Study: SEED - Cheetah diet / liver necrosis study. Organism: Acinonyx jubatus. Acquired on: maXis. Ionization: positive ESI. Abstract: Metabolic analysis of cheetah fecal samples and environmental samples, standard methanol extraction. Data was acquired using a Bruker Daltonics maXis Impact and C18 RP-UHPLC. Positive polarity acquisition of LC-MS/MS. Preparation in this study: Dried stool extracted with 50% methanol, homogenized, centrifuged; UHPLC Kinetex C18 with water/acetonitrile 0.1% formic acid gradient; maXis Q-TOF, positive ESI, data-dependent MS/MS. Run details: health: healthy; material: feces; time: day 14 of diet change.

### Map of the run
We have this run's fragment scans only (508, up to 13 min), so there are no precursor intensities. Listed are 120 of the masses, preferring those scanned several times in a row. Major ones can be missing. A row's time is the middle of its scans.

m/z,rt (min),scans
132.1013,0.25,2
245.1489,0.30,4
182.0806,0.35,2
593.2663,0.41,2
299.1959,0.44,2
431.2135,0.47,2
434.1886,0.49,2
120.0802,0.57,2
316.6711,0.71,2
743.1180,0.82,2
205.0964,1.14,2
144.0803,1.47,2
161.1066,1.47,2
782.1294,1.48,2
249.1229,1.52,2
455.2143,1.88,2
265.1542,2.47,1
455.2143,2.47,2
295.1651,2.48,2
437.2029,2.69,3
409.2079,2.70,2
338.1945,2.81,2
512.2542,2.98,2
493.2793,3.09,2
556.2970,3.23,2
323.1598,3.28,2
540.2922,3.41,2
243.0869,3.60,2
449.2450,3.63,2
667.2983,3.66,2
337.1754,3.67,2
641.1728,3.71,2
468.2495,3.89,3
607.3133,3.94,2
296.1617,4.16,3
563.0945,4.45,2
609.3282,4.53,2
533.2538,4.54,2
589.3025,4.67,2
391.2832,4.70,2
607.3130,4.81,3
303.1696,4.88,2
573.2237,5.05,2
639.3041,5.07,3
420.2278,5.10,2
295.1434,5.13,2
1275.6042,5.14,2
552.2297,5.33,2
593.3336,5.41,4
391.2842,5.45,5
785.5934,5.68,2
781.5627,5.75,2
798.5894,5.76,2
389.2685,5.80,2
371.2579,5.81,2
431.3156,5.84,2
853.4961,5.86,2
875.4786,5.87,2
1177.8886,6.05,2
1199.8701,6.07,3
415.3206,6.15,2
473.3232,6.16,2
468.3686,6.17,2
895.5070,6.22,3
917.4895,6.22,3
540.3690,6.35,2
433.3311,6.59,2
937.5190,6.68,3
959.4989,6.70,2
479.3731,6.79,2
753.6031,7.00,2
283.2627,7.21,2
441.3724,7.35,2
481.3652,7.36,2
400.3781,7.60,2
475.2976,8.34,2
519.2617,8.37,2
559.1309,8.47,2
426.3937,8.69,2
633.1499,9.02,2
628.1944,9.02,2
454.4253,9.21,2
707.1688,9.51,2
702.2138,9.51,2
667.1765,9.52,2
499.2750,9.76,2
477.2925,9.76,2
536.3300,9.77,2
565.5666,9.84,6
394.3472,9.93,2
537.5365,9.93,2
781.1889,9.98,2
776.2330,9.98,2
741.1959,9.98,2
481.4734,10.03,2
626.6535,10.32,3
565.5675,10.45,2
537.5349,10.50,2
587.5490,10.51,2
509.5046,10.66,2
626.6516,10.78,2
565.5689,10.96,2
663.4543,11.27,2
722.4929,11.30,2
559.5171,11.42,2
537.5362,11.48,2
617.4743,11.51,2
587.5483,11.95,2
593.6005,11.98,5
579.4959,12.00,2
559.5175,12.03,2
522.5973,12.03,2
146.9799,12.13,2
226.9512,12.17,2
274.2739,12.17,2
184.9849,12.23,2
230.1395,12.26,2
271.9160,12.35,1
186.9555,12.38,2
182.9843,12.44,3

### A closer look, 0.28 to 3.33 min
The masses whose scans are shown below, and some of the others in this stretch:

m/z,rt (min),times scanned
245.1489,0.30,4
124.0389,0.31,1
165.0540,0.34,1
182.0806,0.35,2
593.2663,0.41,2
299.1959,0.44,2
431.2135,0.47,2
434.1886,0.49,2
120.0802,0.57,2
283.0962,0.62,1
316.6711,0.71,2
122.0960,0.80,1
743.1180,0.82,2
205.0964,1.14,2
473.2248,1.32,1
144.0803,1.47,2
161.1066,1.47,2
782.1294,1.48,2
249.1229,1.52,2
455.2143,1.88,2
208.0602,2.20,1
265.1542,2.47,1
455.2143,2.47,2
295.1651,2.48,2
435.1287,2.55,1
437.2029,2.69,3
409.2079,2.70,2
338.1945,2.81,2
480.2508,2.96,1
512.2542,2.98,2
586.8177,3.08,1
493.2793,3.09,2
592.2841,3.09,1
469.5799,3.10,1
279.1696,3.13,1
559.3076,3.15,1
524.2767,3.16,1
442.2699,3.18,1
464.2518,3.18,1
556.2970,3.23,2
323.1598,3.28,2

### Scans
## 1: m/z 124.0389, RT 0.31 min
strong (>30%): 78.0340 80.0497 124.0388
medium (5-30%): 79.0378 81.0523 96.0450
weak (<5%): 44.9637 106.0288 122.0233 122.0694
C6H5NO2, seen as [M+H]+. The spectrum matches nicotinic acid, O=C(O)c1cccnc1 (MSI level 2).
Peak assignments: 124.0388 C6H6NO2+ (precursor); 106.0288 C6H4NO+; 96.0450 C5H6NO+; 80.0497 C5H6N+; 78.0340 C5H4N+

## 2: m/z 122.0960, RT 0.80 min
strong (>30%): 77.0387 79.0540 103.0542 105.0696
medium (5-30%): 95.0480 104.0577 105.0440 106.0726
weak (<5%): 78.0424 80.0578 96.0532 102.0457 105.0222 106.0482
The ion is C8H12N+. Possibly formed in the source.
Peak assignments: 105.0696 C8H9+; 79.0540 C6H7+; 77.0387 C6H5+

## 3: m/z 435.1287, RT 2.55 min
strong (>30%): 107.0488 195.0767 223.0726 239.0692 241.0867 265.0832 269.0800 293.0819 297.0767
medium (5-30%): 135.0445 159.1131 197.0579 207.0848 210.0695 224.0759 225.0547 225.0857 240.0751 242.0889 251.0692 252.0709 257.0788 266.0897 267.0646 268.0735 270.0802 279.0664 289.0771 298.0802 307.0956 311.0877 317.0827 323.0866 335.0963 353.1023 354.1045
Ion C21H23O10+, likely [M+H]+ of C21H22O10; structure open.
Peak assignments: 353.1023 C20H17O6+; 335.0963 C13H19O10+; 307.0956 C19H15O4+; 297.0767 C17H13O5+; 293.0819 C18H13O4+; 269.0800 C16H13O4+; 267.0646 C16H11O4+; 257.0788 C15H13O4+; 251.0692 C16H11O3+; 241.0867 C15H13O3+; 239.0692 C15H11O3+; 225.0547 C14H9O3+; 207.0848 C8H15O6+; 197.0579 C13H9O2+; 135.0445 C8H7O2+; 107.0488 C7H7O+
Structure candidates for C21H22O10 [M+H]+, most likely first: O=C1c2ccc(O)c(C3OC(CO)C(O)C(O)C3O)c2OC1(O)Cc1ccc(O)cc1 (24%); other (76%)

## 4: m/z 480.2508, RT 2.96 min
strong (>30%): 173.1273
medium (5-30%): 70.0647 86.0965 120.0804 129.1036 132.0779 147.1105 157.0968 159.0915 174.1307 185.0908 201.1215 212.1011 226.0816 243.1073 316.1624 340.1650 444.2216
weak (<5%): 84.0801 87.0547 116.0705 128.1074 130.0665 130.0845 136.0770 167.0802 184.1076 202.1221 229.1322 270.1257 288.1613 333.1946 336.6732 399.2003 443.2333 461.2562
Low-mass fragments fit 120.0804 C8H10N+, 86.0965 C5H12N+, 70.0647 C4H8N+. Possible markers: 86.0965 (leucine or isoleucine immonium).

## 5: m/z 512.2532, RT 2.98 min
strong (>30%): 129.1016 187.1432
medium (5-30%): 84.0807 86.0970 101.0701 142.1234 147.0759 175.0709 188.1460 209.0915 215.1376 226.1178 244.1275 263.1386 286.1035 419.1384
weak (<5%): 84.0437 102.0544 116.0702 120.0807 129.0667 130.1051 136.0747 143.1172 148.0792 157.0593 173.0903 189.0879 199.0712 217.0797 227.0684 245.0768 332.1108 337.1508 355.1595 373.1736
Tentative formulas, best first: C31H34N3O4+ 0.09. Low-mass fragments fit 147.0759 C5H11N2O3+, 142.1234 C8H16NO+, 101.0701 C4H9N2O+, 86.0970 C5H12N+, 84.0807 C5H10N+.

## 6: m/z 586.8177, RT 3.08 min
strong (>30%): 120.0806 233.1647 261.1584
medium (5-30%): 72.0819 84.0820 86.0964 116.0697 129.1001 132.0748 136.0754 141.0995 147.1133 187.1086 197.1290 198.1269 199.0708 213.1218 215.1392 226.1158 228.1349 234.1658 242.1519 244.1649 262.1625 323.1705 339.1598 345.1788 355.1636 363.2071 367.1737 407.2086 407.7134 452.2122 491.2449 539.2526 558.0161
Low-mass fragments fit 120.0806 C8H10N+, 116.0697 C5H10NO2+, 86.0964 C5H12N+. Possible markers: 120.0806 (phenylalanine immonium), 86.0964 (leucine or isoleucine immonium).

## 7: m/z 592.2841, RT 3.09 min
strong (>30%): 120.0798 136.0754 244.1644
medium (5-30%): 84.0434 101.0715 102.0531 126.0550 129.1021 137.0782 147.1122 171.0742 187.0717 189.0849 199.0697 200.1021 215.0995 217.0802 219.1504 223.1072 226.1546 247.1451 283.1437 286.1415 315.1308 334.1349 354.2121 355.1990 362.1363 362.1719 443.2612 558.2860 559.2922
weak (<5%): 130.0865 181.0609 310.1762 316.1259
Low-mass fragments fit 147.1122 C6H15N2O2+, 101.0715 C4H9N2O+.

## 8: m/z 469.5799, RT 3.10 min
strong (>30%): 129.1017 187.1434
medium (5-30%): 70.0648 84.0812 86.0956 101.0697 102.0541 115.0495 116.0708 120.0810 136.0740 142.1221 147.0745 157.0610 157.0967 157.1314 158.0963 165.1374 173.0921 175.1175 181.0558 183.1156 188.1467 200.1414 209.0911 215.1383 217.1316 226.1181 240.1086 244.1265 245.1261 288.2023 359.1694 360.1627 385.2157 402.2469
Low-mass fragments fit 158.0963 C11H12N+, 120.0810 C8H10N+, 116.0708 C5H10NO2+, 115.0495 C4H7N2O2+, 102.0541 C4H8NO2+, 101.0697 C4H9N2O+, 86.0956 C5H12N+, 84.0812 C5H10N+, 70.0648 C4H8N+. Possible markers: 120.0810 (phenylalanine immonium), 86.0956 (leucine or isoleucine immonium), 84.0812 (lysine or pipecolate immonium).

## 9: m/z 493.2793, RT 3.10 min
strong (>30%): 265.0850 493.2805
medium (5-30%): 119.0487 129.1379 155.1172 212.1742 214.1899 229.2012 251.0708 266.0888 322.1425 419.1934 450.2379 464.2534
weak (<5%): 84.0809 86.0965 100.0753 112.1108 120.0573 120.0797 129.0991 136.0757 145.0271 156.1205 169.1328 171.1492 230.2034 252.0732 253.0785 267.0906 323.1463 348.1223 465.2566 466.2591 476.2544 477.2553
[M+H]+ of C28H36N4O4; a weak lead is O=C1C2c3cc(ccc3OC2c2ccc(O)cc2)C2CC(O)=NCCCN1CCCCNCCCN2 or something close to it.
Peak assignments: 493.2805 C28H37N4O4+ (precursor); 476.2544 C28H34N3O4+; 464.2534 C27H34N3O4+; 450.2379 C26H32N3O4+; 419.1934 C25H27N2O4+; 322.1425 C20H20NO3+; 265.0850 C17H13O3+; 251.0708 C16H11O3+; 229.2012 C11H25N4O+; 214.1899 C11H24N3O+; 212.1742 C11H22N3O+; 171.1492 C9H19N2O+; 169.1328 C9H17N2O+; 155.1172 C8H15N2O+; 129.1379 C7H17N2+; 119.0487 C8H7O+; 112.1108 C7H14N+; 86.0965 C5H12N+
Structure candidates for C28H36N4O4 [M+H]+, most likely first: O=C1C2c3cc(ccc3OC2c2ccc(O)cc2)C2CC(O)=NCCCN1CCCCNCCCN2 (35%); O=C1CC2NCCCNCCCCN(CCCN1)C(=O)C=Cc1ccc(O)c(c1)Oc1ccc2cc1 (12%); O=C1CC2NCCCNCCCCN(CCCN1)C(=O)C1c3c(cccc32)OC1c1ccc(O)cc1 (11%); O=C1CC2NCCCCNCCCN(CCCN1)C(=O)C1c3cc2ccc3OC1c1ccc(O)cc1 (6%); other (36%)

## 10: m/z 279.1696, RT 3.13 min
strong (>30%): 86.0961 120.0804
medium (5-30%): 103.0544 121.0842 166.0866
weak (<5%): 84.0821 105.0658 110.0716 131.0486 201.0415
[M+H]+ of C15H22N2O3; a weak lead is H-Phe-Leu-OH, CC(C)CC(NC(=O)C(N)Cc1ccccc1)C(=O)O or something close to it. Class: Carboxylic acids and derivatives.
Peak assignments: 166.0866 C9H12NO2+; 120.0804 C8H10N+; 103.0544 C8H7+; 86.0961 C5H12N+

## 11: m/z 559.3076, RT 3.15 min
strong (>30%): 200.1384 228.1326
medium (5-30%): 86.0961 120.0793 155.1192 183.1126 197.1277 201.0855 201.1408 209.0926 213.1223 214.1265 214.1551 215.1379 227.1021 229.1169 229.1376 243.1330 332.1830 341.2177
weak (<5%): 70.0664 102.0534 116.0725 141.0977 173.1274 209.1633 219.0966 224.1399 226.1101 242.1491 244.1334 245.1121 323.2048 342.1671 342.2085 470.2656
Ion C24H43N6O9+, likely [M+H]+ of C24H42N6O9; structure open.
Peak assignments: 229.1169 C10H17N2O4+; 219.0966 C8H15N2O5+; 215.1379 C10H19N2O3+; 214.1551 C10H20N3O2+; 213.1223 C10H17N2O3+; 209.0926 C10H13N2O3+; 201.0855 C8H13N2O4+; 200.1384 C9H18N3O2+; 197.1277 C10H17N2O2+; 183.1126 C9H15N2O2+; 86.0961 C5H12N+

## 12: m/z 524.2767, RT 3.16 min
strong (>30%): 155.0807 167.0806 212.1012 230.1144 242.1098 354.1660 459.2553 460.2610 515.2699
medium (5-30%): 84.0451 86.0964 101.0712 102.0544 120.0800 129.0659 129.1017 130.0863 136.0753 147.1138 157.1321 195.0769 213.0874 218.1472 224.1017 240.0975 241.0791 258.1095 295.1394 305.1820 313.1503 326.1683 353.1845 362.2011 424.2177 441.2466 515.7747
Low-mass fragments fit 120.0800 C8H10N+, 102.0544 C4H8NO2+, 101.0712 C4H9N2O+, 86.0964 C5H12N+, 84.0451 C4H6NO+. Possible markers: 120.0800 (phenylalanine immonium), 86.0964 (leucine or isoleucine immonium), 84.0451 (glutamate or glutamine fragment).

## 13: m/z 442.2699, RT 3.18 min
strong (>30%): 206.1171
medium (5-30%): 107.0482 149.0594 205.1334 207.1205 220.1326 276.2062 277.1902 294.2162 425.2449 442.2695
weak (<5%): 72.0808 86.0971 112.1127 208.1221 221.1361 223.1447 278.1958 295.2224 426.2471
Ion C25H36N3O4+, likely [M+H]+ of C25H35N3O4; structure open. Class: Phenols.
Peak assignments: 442.2695 C25H36N3O4+ (precursor); 425.2449 C25H33N2O4+; 294.2162 C16H28N3O2+; 277.1902 C16H25N2O2+; 276.2062 C16H26N3O+; 220.1326 C13H18NO2+; 206.1171 C12H16NO2+; 205.1334 C12H17N2O+; 149.0594 C9H9O2+; 107.0482 C7H7O+; 72.0808 C4H10N+
Structure candidates for C25H35N3O4 [M+H]+, most likely first: NCCCCN(CCCNC(=O)CCc1ccc(O)cc1)C(=O)CCc1ccc(O)cc1 (in silico) (11%); O=C(CCc1ccc(O)cc1)NCCCCNCCCNC(=O)CCc1ccc(O)cc1 (in silico) (5%); other (84%)

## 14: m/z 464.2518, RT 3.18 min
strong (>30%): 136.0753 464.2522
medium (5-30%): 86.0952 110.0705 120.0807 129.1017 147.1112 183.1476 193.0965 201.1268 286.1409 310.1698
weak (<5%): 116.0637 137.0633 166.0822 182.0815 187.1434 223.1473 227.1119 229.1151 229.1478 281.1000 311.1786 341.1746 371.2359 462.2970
Elutes with scan 13, and the two masses fit one molecule, C25H35N3O4, as [M+H]+ there and [M+Na]+ here. Going by this scan only: Best ion formula, uncertain: C22H34N5O6+. This scan alone may not settle the call.
Peak assignments: 464.2522 C22H34N5O6+ (precursor); 310.1698 C10H24N5O6+; 229.1151 C5H17N4O6+; 227.1119 C9H15N4O3+; 223.1473 C17H19+; 201.1268 C14H17O+; 193.0965 C10H13N2O2+; 187.1434 C9H19N2O2+; 182.0815 C9H12NO3+; 166.0822 C4H12N3O4+; 136.0753 C8H10NO+; 129.1017 C6H13N2O+; 120.0807 C8H10N+; 110.0705 C5H8N3+; 86.0952 C5H12N+
Structure candidates for C22H33N5O6 [M+H]+, most likely first: CC(C)CC(N)C(=O)NC(CCC(N)=O)C(=O)NCC(=O)NC(Cc1ccccc1)C(=O)O (in silico) (12%); other (88%)

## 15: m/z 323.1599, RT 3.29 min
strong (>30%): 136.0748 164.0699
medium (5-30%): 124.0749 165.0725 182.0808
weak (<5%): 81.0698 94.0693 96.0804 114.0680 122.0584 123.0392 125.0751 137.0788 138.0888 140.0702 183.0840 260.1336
Best ion formula, uncertain: C16H23N2O5+.
Peak assignments: 182.0808 C9H12NO3+; 164.0699 C9H10NO2+; 136.0748 C8H10NO+; 124.0749 C7H10NO+

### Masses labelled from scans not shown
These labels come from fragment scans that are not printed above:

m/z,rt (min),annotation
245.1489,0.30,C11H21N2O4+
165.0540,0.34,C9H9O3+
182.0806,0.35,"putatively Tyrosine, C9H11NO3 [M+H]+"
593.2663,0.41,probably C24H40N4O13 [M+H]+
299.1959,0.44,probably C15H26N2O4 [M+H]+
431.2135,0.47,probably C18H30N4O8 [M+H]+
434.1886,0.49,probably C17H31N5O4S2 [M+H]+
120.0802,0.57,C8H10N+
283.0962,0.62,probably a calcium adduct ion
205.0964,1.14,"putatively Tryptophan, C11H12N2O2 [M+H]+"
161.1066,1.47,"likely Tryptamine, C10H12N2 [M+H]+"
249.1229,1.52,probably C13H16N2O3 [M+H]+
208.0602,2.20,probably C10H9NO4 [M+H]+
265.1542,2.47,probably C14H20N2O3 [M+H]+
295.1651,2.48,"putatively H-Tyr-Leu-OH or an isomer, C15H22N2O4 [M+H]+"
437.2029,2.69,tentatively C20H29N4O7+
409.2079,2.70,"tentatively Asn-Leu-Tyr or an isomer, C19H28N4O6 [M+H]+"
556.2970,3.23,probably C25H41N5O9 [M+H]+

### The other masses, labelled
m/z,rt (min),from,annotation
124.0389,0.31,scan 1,"putatively nicotinic acid, C6H5NO2 [M+H]+"
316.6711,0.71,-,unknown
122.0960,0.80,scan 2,C8H12N+
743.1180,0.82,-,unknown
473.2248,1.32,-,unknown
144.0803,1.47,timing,probably [M+H-NH3]+ of the molecule that gives 161.1066 (likely Tryptamine)
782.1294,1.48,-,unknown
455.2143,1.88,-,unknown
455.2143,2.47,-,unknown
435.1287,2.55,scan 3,probably C21H22O10 [M+H]+
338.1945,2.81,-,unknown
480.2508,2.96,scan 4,unknown
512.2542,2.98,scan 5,unknown
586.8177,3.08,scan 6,unknown
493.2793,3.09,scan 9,"tentatively O=C1C2c3cc(ccc3OC2c2ccc(O)cc2)C2CC(O)=NCCCN1CCCCNCCCN2 or an isomer, C28H36N4O4 [M+H]+"
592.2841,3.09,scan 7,unknown
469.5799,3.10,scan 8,unknown
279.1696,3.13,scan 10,"tentatively H-Phe-Leu-OH or an isomer, C15H22N2O3 [M+H]+"
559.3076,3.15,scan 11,probably C24H42N6O9 [M+H]+
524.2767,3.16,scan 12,unknown
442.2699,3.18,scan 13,probably C25H35N3O4 [M+H]+
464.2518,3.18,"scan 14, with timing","tentatively C22H34N5O6+, though it may just be [M+Na]+ of the molecule that gives 442.2699 (C25H35N3O4)"
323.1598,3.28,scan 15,tentatively C16H23N2O5+

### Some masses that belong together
- At 1.47 min, 2 masses probably come from one molecule, likely Tryptamine (C10H12N2): 161.1066 [M+H]+ and 144.0803 [M+H-NH3]+.